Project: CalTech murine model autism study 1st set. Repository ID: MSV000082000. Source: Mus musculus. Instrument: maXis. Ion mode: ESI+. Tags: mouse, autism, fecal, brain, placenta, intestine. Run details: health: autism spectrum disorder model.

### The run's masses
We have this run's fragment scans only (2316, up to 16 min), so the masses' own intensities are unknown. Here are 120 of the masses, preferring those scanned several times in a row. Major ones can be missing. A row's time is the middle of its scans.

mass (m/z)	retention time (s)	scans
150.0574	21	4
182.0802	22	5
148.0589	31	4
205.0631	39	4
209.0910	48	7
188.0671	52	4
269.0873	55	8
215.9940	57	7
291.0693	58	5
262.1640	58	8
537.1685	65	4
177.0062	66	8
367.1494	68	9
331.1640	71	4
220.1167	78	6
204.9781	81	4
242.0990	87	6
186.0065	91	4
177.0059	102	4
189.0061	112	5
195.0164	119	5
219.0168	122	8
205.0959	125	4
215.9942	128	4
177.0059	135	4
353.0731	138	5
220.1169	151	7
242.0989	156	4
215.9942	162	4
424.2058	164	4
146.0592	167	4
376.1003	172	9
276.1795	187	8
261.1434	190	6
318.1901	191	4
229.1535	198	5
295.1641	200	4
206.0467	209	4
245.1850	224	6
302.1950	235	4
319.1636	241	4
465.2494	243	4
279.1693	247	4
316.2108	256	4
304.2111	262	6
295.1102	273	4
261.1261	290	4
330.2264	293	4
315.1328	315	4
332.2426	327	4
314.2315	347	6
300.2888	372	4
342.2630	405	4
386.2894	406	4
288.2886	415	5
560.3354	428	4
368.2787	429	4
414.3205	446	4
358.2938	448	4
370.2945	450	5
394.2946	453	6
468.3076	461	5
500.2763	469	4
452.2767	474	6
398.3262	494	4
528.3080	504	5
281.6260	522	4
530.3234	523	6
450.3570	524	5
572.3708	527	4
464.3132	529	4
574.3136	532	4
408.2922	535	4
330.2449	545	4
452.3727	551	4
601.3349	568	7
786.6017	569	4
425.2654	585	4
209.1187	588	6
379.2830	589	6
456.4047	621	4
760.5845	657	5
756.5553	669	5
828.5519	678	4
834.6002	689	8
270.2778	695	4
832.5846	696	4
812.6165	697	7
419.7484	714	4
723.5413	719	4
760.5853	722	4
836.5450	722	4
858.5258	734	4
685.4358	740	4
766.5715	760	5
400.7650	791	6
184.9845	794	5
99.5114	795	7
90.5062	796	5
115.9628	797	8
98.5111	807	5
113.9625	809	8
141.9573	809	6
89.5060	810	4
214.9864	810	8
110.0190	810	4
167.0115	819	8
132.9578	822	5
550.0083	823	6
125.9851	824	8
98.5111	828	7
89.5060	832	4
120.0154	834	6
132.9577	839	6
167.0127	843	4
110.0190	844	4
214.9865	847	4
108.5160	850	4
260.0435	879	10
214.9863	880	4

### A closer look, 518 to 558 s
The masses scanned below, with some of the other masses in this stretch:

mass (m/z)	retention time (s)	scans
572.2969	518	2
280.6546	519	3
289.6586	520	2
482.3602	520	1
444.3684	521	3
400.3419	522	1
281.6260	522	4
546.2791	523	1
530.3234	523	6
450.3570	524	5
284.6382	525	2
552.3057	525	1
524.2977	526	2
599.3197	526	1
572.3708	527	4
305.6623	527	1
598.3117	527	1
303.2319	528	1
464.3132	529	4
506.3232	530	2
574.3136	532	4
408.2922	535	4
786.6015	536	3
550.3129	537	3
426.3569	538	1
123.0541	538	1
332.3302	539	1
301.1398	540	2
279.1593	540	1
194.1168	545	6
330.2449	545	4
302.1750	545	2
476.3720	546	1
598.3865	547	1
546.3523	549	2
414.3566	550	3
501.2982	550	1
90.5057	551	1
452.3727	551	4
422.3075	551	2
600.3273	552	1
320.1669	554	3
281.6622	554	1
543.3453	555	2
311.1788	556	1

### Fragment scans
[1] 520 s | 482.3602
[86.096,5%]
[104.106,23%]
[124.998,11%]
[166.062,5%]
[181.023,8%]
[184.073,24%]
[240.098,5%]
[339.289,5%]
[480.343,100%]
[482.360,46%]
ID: Assigned ions: 184.073 C5H15NO4P+, 104.106 C5H14NO+. Likely the lipid LPC O-16:0 (C24H52NO6P, [M+H]+).

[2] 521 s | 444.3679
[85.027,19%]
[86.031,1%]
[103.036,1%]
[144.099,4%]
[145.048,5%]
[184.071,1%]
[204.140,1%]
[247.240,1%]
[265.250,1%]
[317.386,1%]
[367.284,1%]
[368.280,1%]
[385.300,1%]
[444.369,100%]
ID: Low-mass fragments fit 85.027 C4H5O2+. Tentative formulas, best first: C25H50NO5+, score 0.60. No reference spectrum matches.

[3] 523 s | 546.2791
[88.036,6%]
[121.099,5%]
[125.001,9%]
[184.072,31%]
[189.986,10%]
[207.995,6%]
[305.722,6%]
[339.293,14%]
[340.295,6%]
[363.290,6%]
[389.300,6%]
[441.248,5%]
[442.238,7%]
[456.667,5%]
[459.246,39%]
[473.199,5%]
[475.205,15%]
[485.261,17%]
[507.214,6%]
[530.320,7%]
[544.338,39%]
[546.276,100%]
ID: Best ion formula, uncertain: C24H46NNaO9P+. Confidence 0.79. Likely class: Glycerophospholipids.

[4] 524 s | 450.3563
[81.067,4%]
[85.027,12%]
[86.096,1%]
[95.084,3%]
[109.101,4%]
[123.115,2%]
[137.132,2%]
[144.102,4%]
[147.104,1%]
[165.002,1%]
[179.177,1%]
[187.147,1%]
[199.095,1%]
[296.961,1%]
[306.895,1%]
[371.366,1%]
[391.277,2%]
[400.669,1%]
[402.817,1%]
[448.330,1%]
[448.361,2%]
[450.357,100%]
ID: The ion is C27H48NO4+. Confidence 0.98.

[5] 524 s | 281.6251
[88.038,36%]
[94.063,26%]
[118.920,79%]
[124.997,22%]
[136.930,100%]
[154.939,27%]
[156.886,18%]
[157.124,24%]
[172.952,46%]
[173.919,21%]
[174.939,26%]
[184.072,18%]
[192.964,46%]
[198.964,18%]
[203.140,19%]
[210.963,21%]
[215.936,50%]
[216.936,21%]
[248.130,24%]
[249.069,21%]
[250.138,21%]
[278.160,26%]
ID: Likely inorganic or metal-containing ion. Confidence 0.65.

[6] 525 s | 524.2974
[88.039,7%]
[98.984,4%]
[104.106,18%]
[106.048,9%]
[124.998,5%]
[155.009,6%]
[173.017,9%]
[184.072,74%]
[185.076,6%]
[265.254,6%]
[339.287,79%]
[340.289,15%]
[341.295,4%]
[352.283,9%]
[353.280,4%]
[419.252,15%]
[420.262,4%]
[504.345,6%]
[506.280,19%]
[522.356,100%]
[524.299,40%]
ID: The ion is C24H47NO9P+. Confidence 1.00.

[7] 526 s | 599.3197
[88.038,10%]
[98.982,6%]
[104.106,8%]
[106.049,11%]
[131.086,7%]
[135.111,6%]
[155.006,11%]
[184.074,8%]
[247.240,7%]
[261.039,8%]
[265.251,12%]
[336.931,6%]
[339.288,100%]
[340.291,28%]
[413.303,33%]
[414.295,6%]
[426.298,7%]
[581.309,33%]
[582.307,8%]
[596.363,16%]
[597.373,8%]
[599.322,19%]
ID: Precursor loses H2O to 581.309. Best ion formula, uncertain: C27H52O12P+. This scan alone may not settle the call.

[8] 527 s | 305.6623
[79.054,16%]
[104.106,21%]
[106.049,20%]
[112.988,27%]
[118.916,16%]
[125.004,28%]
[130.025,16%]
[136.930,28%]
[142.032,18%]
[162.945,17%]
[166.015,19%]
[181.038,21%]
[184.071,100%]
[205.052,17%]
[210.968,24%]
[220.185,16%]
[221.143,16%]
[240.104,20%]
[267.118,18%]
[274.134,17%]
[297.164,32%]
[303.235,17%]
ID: Low-mass fragments fit 104.106 C5H14NO+, 79.054 C6H7+. Commonly read as 104.106 (choline), though other structures fit. Formula: undetermined. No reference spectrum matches.

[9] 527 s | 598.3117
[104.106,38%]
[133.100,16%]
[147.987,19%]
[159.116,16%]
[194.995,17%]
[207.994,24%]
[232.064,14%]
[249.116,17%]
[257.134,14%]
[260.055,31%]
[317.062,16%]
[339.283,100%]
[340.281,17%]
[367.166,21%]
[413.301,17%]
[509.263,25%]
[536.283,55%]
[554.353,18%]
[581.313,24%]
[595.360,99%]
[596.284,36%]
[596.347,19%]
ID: Low-mass fragments fit 159.116 C12H15+, 133.100 C10H13+, 104.106 C5H14NO+. Commonly read as 104.106 (choline), though other structures fit. Formula: undetermined. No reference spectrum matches.

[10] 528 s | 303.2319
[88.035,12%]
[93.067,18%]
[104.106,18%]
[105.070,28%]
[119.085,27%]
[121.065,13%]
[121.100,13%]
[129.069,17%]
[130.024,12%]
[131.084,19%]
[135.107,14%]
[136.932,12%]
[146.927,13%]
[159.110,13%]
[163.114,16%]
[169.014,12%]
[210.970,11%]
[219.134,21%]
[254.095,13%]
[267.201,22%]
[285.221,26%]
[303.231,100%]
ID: Precursor loses H2O to 285.221. The ion is C20H31O2+.

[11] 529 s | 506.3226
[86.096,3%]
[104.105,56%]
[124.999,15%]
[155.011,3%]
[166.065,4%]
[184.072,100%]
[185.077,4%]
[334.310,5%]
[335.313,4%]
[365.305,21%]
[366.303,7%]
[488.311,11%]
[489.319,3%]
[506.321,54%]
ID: The ion is C25H49NO7P+. Confidence 0.99. Likely class: Glycerophospholipids.

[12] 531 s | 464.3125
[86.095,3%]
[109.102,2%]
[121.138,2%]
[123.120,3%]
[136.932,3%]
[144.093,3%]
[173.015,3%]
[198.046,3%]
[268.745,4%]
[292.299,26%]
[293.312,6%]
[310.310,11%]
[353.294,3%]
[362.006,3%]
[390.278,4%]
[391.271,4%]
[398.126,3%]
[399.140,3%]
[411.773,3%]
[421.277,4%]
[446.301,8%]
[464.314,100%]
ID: Precursor loses H2O to 446.301. C23H47NO6P+; most likely C23H46NO6P as [M+H]+. No structure assigned. Confidence 0.73.

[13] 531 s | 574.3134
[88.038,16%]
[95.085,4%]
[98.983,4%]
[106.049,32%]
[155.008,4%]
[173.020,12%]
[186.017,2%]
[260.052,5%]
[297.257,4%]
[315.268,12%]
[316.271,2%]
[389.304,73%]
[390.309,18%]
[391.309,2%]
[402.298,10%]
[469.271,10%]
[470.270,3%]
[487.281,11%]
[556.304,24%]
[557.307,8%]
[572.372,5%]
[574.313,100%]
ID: Peaks explained: 389.304 C25H41O3+, 173.020 C3H10O6P+, 106.049 C3H8NO3+, 88.038 C3H6NO2+. A weak lead: LPS 22:4, C28H48NO9P, [M+H]+. Confidence 0.56.

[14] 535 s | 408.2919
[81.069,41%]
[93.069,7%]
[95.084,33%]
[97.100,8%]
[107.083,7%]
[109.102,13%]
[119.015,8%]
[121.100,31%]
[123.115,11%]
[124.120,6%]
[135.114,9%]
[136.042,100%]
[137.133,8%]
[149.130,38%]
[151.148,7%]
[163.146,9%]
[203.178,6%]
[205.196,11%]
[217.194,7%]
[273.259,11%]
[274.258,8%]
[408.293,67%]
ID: Low-mass fragments fit 121.100 C9H13+, 97.100 C7H13+, 93.069 C7H9+, 81.069 C6H9+. Formula: undetermined. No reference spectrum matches.

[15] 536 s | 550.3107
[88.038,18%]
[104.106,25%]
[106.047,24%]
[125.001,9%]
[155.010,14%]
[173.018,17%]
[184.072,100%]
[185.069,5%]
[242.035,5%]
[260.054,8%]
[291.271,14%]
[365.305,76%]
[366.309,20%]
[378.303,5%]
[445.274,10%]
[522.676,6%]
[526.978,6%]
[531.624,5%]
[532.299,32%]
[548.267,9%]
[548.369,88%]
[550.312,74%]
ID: Precursor loses H2O to 532.299. Best ion formula, uncertain: C26H49NO9P+. This scan alone may not settle the call.

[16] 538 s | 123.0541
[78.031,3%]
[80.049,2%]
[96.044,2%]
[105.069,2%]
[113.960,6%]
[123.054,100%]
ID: Precursor loses HCN to 96.044, HNCO to 80.049, CH3NO to 78.031. Fragments: 96.044 C5H6NO+, 80.049 C5H6N+. C6H7N2O+; most likely C6H6N2O as [M+H]+. No structure assigned.

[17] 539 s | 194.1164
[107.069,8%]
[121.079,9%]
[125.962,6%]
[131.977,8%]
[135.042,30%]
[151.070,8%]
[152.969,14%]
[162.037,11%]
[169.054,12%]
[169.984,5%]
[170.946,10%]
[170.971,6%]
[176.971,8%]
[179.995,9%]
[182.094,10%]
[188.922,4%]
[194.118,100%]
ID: Precursor loses C3H9N to 135.042. The ion is C11H16NO2+. This scan alone may not settle the call.

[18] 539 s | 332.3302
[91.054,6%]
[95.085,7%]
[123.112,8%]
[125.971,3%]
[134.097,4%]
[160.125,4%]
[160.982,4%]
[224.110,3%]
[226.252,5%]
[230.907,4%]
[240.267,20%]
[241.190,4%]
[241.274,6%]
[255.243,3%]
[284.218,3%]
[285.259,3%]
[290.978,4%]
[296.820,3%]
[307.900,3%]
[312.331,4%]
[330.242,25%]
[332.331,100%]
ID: Best ion formula, uncertain: C23H42N+.

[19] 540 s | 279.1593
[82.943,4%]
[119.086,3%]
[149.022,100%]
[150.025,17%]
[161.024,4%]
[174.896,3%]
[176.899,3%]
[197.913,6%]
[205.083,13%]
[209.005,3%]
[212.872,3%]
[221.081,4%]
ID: [M+H]+ of C16H22O4; a weak lead is Dibutyl phthalate, CCCCOC(=O)c1ccccc1C(=O)OCCCC or something close to it. Confidence 0.56. Likely class: Benzene and substituted derivatives.
Possible structures for C16H22O4 [M+H]+ (probability):
  0.26 Dibutyl phthalate, CCCCOC(=O)c1ccccc1C(=O)OCCCC
  0.10 Butyl isobutyl phthalate, CCCCOC(=O)c1ccccc1C(=O)OCC(C)C
  0.07 Diisobutyl phthalate, CC(C)COC(=O)c1ccccc1C(=O)OCC(C)C
  0.03 Octyl hydrogen phthalate, CCCCCCCCOC(=O)c1ccccc1C(=O)O
  0.54 other

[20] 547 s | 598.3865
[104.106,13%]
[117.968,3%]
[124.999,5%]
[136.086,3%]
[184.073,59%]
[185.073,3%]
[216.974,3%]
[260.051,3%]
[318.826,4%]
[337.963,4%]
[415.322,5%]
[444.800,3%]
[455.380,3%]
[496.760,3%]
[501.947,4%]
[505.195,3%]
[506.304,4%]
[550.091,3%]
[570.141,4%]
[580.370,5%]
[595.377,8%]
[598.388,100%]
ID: Assigned product ions: 580.370 C32H55NO6P+, 124.999 C2H6O4P+, 117.968 C2HNO3P+, 104.106 C5H14NO+. [M+H]+ of LPC 24:5, C32H56NO7P (rule-based lipid annotation).

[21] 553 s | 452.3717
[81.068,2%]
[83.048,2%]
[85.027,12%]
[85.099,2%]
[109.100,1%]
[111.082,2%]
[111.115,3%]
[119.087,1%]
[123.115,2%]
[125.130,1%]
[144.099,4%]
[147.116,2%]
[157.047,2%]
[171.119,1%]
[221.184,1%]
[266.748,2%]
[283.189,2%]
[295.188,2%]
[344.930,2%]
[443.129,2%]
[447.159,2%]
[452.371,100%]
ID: Assigned ions: 295.188 C17H27O4+, 283.189 C16H27O4+, 147.116 C11H15+, 109.100 C8H13+, 85.027 C4H5O2+, 83.048 C5H7O+. The ion is C27H50NO4+.

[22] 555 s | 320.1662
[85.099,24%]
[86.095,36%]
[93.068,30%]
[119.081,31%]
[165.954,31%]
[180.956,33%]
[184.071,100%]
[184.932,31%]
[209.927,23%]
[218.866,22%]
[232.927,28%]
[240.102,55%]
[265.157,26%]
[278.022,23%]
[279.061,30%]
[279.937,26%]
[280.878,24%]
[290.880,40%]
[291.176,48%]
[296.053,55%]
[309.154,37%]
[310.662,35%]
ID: Low-mass fragments fit 86.095 C5H12N+. Formula: undetermined. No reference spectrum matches.

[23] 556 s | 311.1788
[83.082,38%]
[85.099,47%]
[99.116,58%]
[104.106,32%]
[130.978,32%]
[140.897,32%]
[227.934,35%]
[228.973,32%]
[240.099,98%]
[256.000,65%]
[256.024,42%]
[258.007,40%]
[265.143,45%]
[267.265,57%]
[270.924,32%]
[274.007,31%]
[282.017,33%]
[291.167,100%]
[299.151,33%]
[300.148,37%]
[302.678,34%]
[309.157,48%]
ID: Low-mass fragments fit 104.106 C5H14NO+, 99.116 C7H15+. Commonly read as 104.106 (choline), though other structures fit. Formula: undetermined. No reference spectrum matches.

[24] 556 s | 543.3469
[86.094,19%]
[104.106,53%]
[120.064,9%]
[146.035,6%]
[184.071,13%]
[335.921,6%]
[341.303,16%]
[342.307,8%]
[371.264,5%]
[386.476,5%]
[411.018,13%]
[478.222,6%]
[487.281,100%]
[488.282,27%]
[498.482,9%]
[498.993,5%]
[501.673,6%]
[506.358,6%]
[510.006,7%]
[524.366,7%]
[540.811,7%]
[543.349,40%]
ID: Precursor loses C4H8 to 487.281. Low-mass fragments fit 120.064 C4H10NO3+, 104.106 C5H14NO+. Commonly read as 104.106 (choline), though other structures fit. Formula: undetermined. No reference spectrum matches.

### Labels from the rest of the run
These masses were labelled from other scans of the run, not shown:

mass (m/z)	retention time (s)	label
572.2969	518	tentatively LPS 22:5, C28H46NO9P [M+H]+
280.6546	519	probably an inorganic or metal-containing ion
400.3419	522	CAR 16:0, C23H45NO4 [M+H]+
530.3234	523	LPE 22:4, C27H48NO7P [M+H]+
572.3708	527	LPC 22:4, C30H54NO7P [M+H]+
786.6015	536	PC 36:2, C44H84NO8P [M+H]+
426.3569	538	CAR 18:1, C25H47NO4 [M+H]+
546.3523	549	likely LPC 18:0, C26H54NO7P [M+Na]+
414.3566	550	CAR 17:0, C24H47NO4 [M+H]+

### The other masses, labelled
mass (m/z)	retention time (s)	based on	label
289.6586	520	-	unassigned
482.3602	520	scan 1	likely LPC O-16:0, C24H52NO6P [M+H]+
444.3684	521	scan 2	unassigned
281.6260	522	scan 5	probably an inorganic or metal-containing ion
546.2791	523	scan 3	tentatively C24H46NNaO9P+
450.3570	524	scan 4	C27H48NO4+
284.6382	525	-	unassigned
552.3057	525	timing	probably [M+Na]+ of the molecule that gives 530.3234 (LPE 22:4)
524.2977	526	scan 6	C24H47NO9P+
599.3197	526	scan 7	tentatively C27H52O12P+
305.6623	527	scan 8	unassigned
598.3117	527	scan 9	unassigned
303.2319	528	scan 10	probably C20H31O2+
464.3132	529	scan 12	probably C23H46NO6P [M+H]+
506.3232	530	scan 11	C25H49NO7P+
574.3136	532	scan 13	tentatively LPS 22:4, C28H48NO9P [M+H]+
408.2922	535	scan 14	unassigned
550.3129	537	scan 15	tentatively C26H49NO9P+
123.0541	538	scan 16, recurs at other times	probably C6H6N2O [M+H]+ (perhaps background, or a peak's tail)
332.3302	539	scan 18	tentatively C23H42N+
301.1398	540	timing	probably [M+Na]+ of the molecule that gives 279.1593 (tentatively Dibutyl phthalate or an isomer), usually a lab contaminant
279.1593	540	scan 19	tentatively Dibutyl phthalate or an isomer, C16H22O4 [M+H]+, usually a lab contaminant
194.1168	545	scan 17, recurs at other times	probably C11H16NO2+ (perhaps background, or a peak's tail)
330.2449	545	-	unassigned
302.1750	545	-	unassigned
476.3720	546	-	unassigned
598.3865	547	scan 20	LPC 24:5, C32H56NO7P [M+H]+
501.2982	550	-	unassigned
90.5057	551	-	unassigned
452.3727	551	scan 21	probably C27H50NO4+
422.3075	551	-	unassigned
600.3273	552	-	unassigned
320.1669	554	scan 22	unassigned
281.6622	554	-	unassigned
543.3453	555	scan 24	unassigned
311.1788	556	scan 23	unassigned

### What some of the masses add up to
- At 523 s, 2 masses probably come from one molecule, LPE 22:4 (C27H48NO7P): 530.3234 [M+H]+ and 552.3057 [M+Na]+.
- At 540 s, 2 masses probably come from one molecule, tentatively Dibutyl phthalate or an isomer (C16H22O4), usually a lab contaminant: 279.1593 [M+H]+ and 301.1398 [M+Na]+.